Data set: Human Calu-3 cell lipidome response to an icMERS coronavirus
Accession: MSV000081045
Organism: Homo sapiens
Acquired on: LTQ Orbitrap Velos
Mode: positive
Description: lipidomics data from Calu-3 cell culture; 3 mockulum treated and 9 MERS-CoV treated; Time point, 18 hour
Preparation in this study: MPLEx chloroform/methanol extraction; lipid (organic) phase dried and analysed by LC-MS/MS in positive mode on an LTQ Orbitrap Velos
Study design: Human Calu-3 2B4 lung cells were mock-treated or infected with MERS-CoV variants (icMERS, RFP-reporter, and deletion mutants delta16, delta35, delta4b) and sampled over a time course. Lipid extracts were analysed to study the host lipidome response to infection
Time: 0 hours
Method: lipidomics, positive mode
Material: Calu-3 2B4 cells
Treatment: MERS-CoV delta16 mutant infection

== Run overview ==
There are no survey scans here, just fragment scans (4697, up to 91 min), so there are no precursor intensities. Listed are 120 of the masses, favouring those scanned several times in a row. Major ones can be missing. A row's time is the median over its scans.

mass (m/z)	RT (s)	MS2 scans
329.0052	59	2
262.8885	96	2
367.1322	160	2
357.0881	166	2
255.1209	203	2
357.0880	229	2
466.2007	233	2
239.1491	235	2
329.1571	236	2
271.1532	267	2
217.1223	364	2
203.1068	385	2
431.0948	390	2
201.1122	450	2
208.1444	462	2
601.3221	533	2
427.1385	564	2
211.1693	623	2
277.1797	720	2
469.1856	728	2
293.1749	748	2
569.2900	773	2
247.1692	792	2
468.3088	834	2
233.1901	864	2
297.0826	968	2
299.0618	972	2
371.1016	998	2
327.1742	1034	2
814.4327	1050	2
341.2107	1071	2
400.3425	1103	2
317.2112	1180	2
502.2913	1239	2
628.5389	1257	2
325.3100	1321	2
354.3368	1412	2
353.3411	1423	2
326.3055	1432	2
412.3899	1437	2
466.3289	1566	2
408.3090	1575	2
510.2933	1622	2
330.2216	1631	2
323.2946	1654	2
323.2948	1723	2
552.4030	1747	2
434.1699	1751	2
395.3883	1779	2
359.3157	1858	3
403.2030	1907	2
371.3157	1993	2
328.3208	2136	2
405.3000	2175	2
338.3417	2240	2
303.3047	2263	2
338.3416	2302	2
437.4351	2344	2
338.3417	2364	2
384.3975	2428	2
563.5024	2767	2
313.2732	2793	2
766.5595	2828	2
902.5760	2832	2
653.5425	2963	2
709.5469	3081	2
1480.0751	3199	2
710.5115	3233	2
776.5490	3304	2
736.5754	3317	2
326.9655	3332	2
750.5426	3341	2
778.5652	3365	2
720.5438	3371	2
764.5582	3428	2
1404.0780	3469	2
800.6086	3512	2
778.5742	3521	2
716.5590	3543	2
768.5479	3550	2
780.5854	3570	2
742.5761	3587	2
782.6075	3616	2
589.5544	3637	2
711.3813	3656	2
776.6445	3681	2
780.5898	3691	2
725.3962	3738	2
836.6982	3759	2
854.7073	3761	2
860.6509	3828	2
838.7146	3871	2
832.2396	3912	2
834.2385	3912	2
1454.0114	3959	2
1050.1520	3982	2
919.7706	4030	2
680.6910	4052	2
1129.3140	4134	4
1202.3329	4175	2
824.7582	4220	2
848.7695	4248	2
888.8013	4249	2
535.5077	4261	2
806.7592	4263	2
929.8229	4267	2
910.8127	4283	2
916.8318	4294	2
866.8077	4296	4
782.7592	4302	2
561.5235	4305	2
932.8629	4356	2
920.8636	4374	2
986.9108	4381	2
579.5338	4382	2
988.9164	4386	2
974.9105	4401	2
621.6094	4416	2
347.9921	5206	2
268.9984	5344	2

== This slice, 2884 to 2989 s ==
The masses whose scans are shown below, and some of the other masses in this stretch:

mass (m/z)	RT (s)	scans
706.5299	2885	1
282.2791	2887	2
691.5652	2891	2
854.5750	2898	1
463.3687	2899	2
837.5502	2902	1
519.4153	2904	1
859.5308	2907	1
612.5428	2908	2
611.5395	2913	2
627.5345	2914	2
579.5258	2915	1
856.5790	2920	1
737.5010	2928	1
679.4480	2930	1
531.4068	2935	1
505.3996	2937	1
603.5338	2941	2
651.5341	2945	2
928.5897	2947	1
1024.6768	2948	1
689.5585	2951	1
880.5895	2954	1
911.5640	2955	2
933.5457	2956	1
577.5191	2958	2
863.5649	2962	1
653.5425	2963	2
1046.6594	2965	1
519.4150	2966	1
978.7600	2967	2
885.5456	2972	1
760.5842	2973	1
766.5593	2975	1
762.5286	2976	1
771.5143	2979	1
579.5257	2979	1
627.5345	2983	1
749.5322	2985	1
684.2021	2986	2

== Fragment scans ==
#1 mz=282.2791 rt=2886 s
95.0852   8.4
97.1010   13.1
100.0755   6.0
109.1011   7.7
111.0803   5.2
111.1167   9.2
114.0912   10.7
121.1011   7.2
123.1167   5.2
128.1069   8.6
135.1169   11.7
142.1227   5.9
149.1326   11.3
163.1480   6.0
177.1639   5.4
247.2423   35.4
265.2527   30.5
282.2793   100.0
A weak lead: FA 18:1 amide, C18H35NO, [M+H]+.
Peak assignments: m/z 282.2793 C18H36NO+ precursor | m/z 265.2527 C18H33O+ | m/z 247.2423 C18H31+ | m/z 149.1326 C11H17+ | m/z 142.1227 C8H16NO+ | m/z 135.1169 C10H15+ | m/z 128.1069 C7H14NO+ | m/z 123.1167 C9H15+ | m/z 121.1011 C9H13+ | m/z 114.0912 C6H12NO+ | m/z 111.1167 C8H15+ | m/z 111.0803 C7H11O+ | m/z 109.1011 C8H13+ | m/z 100.0755 C5H10NO+ | m/z 97.1010 C7H13+ | m/z 95.0852 C7H11+

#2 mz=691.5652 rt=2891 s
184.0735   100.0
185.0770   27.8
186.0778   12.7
Likely inorganic or metal-containing ion. A better scan would help confirm this.

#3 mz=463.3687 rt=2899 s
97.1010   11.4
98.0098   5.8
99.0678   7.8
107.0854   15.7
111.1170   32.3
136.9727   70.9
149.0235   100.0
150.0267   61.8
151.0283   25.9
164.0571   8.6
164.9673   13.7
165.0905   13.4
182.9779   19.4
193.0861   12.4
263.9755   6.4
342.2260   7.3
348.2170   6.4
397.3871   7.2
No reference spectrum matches. Formula: undetermined. Small ions: 111.1170 C8H15+, 107.0854 C8H11+, 97.1010 C7H13+.

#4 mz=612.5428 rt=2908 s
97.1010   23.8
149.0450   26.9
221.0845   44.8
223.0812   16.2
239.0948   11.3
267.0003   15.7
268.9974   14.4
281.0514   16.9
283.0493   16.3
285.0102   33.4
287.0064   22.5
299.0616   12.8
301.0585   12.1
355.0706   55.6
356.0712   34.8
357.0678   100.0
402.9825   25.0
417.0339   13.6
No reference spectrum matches. Formula: undetermined. Small ions: 97.1010 C7H13+.

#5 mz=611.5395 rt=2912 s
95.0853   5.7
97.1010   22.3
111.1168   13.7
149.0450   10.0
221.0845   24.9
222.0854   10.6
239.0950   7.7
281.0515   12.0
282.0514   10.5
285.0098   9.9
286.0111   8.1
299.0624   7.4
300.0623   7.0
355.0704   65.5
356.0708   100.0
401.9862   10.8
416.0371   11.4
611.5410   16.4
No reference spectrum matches. Formula: undetermined. Small ions: 111.1168 C8H15+, 97.1010 C7H13+, 95.0853 C7H11+.

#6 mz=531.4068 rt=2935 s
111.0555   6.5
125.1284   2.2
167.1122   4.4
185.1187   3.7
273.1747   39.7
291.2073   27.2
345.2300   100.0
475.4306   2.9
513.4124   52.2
Ion formula probably C30H59O5S+. A better scan would help confirm this. Much of the strong signal is not assigned to this ion.

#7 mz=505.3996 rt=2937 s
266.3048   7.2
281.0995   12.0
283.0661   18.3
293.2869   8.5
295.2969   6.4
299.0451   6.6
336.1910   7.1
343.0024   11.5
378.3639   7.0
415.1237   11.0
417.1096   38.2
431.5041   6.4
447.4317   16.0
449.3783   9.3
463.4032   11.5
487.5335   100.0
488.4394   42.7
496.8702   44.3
Likely siloxane background ion. A better scan would help confirm this.

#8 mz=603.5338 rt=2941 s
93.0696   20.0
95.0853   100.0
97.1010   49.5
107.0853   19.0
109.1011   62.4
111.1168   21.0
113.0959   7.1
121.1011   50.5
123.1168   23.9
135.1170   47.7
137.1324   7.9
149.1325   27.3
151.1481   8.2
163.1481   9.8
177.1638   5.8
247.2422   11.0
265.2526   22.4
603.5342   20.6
C39H71O4+; most likely C39H72O5 as [M+H-H2O]+. No structure assigned. Likely class: Glycerolipids.
Peak assignments: m/z 603.5342 C39H71O4+ precursor | m/z 265.2526 C18H33O+ | m/z 247.2422 C18H31+ | m/z 177.1638 C13H21+ | m/z 163.1481 C12H19+ | m/z 151.1481 C11H19+ | m/z 149.1325 C11H17+ | m/z 137.1324 C10H17+ | m/z 135.1170 C10H15+ | m/z 123.1168 C9H15+ | m/z 121.1011 C9H13+ | m/z 113.0959 C7H13O+ | m/z 111.1168 C8H15+ | m/z 109.1011 C8H13+ | m/z 107.0853 C8H11+ | m/z 97.1010 C7H13+ | m/z 95.0853 C7H11+ | m/z 93.0696 C7H9+

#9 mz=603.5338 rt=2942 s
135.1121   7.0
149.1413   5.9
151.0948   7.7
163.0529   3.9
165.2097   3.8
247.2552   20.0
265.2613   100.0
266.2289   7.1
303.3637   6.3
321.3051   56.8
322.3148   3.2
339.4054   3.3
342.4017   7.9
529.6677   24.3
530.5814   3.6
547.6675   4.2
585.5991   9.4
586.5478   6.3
Ion formula probably C39H71O4+.

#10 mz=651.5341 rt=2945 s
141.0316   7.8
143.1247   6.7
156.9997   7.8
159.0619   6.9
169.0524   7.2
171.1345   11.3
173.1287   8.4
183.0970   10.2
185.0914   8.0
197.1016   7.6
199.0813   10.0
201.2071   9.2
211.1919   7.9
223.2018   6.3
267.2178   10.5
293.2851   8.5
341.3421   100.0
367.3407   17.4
C43H71O4+; most likely C43H72O5 as [M+H-H2O]+. No structure assigned. Likely class: Glycerolipids. A better scan would help confirm this.
Peak assignments: m/z 341.3421 C22H45O2+ | m/z 293.2851 C20H37O+

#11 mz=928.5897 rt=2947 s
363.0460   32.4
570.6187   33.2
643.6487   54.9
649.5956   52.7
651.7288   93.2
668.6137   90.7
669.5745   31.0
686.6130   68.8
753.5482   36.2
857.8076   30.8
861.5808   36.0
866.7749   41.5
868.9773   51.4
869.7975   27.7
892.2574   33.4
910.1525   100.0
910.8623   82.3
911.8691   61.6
Ion formula probably C49H87NO13P+. A better scan would help confirm this.

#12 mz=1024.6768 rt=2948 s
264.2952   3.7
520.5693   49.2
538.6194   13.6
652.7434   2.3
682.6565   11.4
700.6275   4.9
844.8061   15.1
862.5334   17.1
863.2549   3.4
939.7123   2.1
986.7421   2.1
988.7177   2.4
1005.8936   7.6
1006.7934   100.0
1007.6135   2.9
Ion formula probably C52H98NO18+. A better scan would help confirm this. Much of the strong signal is not assigned to this ion.

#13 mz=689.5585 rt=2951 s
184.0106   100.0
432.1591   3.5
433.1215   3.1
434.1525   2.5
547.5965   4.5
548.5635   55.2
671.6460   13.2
Ion formula probably C38H78N2O6P+. A better scan would help confirm this.

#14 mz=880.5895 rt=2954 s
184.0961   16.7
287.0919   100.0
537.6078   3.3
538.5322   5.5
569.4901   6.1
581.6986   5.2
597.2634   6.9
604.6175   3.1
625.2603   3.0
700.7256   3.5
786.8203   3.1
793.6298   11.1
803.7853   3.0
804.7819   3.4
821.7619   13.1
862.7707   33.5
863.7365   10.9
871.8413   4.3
Probably PI 36:2, C45H83O13P, as [M+NH4]+. Another ion of the same compound would help confirm this.
Peak assignments: m/z 287.0919 C16H15O5+ | m/z 184.0961 C9H14NO3+

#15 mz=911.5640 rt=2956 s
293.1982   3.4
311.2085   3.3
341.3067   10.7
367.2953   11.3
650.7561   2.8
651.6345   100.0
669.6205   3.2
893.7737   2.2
Ion formula C49H84O13P+; adduct and structure open. A better scan would help confirm this. Much of the strong signal is not assigned to this ion.

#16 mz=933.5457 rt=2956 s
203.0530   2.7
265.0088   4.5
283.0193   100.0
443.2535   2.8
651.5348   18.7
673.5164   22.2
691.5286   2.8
Lipid PI 40:6 (C49H83O13P, [M+Na]+); chains and positions are not fixed.
Peak assignments: m/z 283.0193 C6H13NaO9P+ | m/z 265.0088 C6H11NaO8P+

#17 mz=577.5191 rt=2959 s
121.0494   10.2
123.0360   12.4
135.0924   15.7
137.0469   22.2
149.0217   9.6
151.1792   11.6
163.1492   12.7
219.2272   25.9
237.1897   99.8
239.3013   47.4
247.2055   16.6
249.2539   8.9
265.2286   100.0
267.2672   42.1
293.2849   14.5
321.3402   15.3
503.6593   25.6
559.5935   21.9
Ion formula probably C37H69O4+.

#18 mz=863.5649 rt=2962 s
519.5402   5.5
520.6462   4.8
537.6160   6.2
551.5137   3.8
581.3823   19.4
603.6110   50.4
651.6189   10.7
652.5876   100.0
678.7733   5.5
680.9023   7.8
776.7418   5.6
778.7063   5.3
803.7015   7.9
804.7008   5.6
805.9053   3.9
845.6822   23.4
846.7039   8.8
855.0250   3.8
Ion formula probably C45H84O13P+. A better scan would help confirm this.

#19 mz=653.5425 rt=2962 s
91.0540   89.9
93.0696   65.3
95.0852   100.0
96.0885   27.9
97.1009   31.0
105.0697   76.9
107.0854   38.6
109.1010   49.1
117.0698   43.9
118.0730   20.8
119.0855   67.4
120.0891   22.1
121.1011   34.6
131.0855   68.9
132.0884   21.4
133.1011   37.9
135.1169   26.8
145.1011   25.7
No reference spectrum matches. Formula: undetermined. Small ions: 145.1011 C11H13+, 135.1169 C10H15+, 133.1011 C10H13+, 131.0855 C10H11+, 121.1011 C9H13+, 119.0855 C9H11+, 117.0698 C9H9+, 109.1010 C8H13+, 107.0854 C8H11+, 105.0697 C8H9+, 97.1009 C7H13+, 95.0852 C7H11+, 93.0696 C7H9+, 91.0540 C7H7+.

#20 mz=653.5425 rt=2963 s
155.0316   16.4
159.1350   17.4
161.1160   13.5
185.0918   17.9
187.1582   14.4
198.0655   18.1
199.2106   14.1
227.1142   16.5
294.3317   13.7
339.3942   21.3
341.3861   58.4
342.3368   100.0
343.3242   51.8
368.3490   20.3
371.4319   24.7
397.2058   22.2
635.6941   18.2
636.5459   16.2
Ion formula probably C43H71O4+. The selected precursor is its M+2 isotope peak.

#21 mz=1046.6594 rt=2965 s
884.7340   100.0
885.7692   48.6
Ion formula probably C52H97NNaO18+. Another ion of the same compound would help confirm this.

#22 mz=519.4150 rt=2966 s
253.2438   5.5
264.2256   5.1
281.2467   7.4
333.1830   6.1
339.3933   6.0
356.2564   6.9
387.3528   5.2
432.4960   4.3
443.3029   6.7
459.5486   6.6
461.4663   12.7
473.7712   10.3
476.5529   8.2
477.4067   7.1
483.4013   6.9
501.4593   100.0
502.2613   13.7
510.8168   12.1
Ion formula probably C31H55N2O4+. A better scan would help confirm this. Much of the strong signal is not assigned to this ion.

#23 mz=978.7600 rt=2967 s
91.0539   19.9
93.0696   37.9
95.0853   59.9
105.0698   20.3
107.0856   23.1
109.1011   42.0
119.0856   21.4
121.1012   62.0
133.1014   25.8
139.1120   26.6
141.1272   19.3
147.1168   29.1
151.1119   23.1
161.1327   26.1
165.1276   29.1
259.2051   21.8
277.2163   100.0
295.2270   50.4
C57H104NO11+; most likely C57H100O11 as [M+NH4]+. No structure assigned. Likely class: Glycerolipids.
Peak assignments: m/z 295.2270 C18H31O3+ | m/z 277.2163 C18H29O2+ | m/z 259.2051 C18H27O+ | m/z 165.1276 C11H17O+ | m/z 161.1327 C12H17+ | m/z 151.1119 C10H15O+ | m/z 147.1168 C11H15+ | m/z 141.1272 C9H17O+ | m/z 139.1120 C9H15O+ | m/z 133.1014 C10H13+ | m/z 121.1012 C9H13+ | m/z 119.0856 C9H11+ | m/z 109.1011 C8H13+ | m/z 107.0856 C8H11+ | m/z 105.0698 C8H9+ | m/z 95.0853 C7H11+ | m/z 93.0696 C7H9+ | m/z 91.0539 C7H7+

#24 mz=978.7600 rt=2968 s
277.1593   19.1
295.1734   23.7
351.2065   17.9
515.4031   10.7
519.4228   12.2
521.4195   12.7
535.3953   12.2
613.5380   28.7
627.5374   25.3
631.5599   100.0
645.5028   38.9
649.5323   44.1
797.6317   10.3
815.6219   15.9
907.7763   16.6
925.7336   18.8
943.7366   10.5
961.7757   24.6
Ion formula probably C57H104NO11+. A better scan would help confirm this.

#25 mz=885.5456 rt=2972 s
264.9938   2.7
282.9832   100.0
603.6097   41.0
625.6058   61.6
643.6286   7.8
C45H83NaO13P+; most likely C45H83O13P as [M+Na]+. No structure assigned. A better scan would help confirm this.
Peak assignments: m/z 603.6097 C41H79O2+ | m/z 282.9832 C5H9NaO10P+

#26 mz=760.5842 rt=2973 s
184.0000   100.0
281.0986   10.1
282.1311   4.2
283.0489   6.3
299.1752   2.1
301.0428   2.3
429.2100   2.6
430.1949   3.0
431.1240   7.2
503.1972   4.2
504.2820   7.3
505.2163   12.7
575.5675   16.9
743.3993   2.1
A weak lead: PC 34:1, C42H82NO8P, [M+H]+.
Peak assignments: m/z 184.0000 C3H7NO6P+

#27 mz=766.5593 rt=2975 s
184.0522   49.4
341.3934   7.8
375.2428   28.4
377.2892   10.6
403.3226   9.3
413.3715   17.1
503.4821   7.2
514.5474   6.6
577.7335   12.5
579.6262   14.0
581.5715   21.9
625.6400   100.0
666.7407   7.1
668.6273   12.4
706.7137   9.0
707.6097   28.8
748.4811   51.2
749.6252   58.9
Ion formula probably C40H81NO10P+. Much of the strong signal is not assigned to this ion.

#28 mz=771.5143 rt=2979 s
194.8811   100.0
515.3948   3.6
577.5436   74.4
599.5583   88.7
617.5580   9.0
Ion formula probably C42H76O10P+. A better scan would help confirm this.

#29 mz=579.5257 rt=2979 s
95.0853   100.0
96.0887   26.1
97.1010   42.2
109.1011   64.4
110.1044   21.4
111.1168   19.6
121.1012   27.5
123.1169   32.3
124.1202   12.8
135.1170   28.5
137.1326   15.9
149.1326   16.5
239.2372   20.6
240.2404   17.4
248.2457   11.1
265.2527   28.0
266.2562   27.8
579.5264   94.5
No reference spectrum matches. Formula: undetermined. Small ions: 149.1326 C11H17+, 137.1326 C10H17+, 135.1170 C10H15+, 123.1169 C9H15+, 121.1012 C9H13+, 111.1168 C8H15+, 109.1011 C8H13+, 97.1010 C7H13+, 95.0853 C7H11+.

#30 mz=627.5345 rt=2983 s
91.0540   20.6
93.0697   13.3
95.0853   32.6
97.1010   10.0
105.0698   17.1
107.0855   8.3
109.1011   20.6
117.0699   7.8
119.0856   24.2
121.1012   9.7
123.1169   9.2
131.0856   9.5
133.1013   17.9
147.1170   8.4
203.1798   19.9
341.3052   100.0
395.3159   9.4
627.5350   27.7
Ion formula probably C41H71O4+.
Peak assignments: m/z 627.5350 C41H71O4+ precursor | m/z 395.3159 C24H43O4+ | m/z 341.3052 C21H41O3+ | m/z 203.1798 C15H23+ | m/z 147.1170 C11H15+ | m/z 133.1013 C10H13+ | m/z 131.0856 C10H11+ | m/z 123.1169 C9H15+ | m/z 121.1012 C9H13+ | m/z 119.0856 C9H11+ | m/z 117.0699 C9H9+ | m/z 109.1011 C8H13+ | m/z 107.0855 C8H11+ | m/z 105.0698 C8H9+ | m/z 97.1010 C7H13+ | m/z 95.0853 C7H11+ | m/z 93.0697 C7H9+ | m/z 91.0540 C7H7+

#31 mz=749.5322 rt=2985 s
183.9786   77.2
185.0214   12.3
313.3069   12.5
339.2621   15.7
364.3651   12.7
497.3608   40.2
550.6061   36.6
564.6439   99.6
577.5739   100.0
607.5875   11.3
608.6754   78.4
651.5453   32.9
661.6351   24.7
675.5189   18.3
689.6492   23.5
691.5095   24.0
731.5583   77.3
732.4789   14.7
Ion formula probably C40H78O10P+. A better scan would help confirm this. Much of the strong signal is not assigned to this ion.

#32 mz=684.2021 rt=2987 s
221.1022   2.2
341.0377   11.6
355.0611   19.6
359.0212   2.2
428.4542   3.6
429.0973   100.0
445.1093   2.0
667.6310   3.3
Likely siloxane background ion. A better scan would help confirm this.

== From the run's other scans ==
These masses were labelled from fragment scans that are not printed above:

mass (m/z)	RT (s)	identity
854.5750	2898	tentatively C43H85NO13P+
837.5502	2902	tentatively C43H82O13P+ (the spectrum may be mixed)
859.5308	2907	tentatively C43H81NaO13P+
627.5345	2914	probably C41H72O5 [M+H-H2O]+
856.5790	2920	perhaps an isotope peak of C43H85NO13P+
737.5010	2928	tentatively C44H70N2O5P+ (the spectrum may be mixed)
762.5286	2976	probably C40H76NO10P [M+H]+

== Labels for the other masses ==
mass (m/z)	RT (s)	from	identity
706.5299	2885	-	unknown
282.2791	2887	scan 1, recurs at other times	tentatively FA 18:1 amide, C18H35NO [M+H]+, usually a lab contaminant (perhaps background, or a peak's tail)
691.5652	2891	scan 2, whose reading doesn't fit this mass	unknown
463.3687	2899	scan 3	unknown
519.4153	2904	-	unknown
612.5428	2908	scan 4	unknown
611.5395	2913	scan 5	unknown
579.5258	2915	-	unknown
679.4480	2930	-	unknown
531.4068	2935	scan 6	tentatively C30H59O5S+ (the spectrum may be mixed)
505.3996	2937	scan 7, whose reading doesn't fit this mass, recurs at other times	unknown (perhaps background, or a peak's tail)
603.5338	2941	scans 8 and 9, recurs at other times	probably C39H72O5 [M+H-H2O]+ (perhaps background, or a peak's tail)
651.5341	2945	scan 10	probably C43H72O5 [M+H-H2O]+
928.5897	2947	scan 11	tentatively C49H87NO13P+
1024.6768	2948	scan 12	tentatively C52H98NO18+ (the spectrum may be mixed)
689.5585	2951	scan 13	tentatively C38H78N2O6P+
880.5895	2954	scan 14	likely PI 36:2, C45H83O13P [M+NH4]+
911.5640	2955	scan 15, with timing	probably [M+H]+ of the molecule that gives 933.5457 (PI 40:6)
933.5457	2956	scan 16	PI 40:6, C49H83O13P [M+Na]+
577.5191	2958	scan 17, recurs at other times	tentatively C37H69O4+ (perhaps background, or a peak's tail)
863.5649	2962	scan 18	tentatively C45H84O13P+
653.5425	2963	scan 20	perhaps an isotope peak of C43H71O4+
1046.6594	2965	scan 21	tentatively C52H97NNaO18+
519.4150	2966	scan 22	tentatively C31H55N2O4+ (the spectrum may be mixed)
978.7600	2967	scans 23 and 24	probably C57H100O11 [M+NH4]+
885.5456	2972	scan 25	probably C45H83O13P [M+Na]+
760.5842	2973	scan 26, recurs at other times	tentatively PC 34:1, C42H82NO8P [M+H]+ (perhaps background, or a peak's tail)
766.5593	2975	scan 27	tentatively C40H81NO10P+ (the spectrum may be mixed)
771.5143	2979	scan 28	tentatively C42H76O10P+
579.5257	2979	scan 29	unknown
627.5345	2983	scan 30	tentatively C41H71O4+
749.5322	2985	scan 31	tentatively C40H78O10P+ (the spectrum may be mixed)
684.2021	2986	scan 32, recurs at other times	probably a siloxane background ion (perhaps background, or a peak's tail)

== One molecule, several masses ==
- At 2956 s, 2 masses probably come from one molecule, PI 40:6 (C49H83O13P): 933.5457 [M+Na]+ and 911.5640 [M+H]+.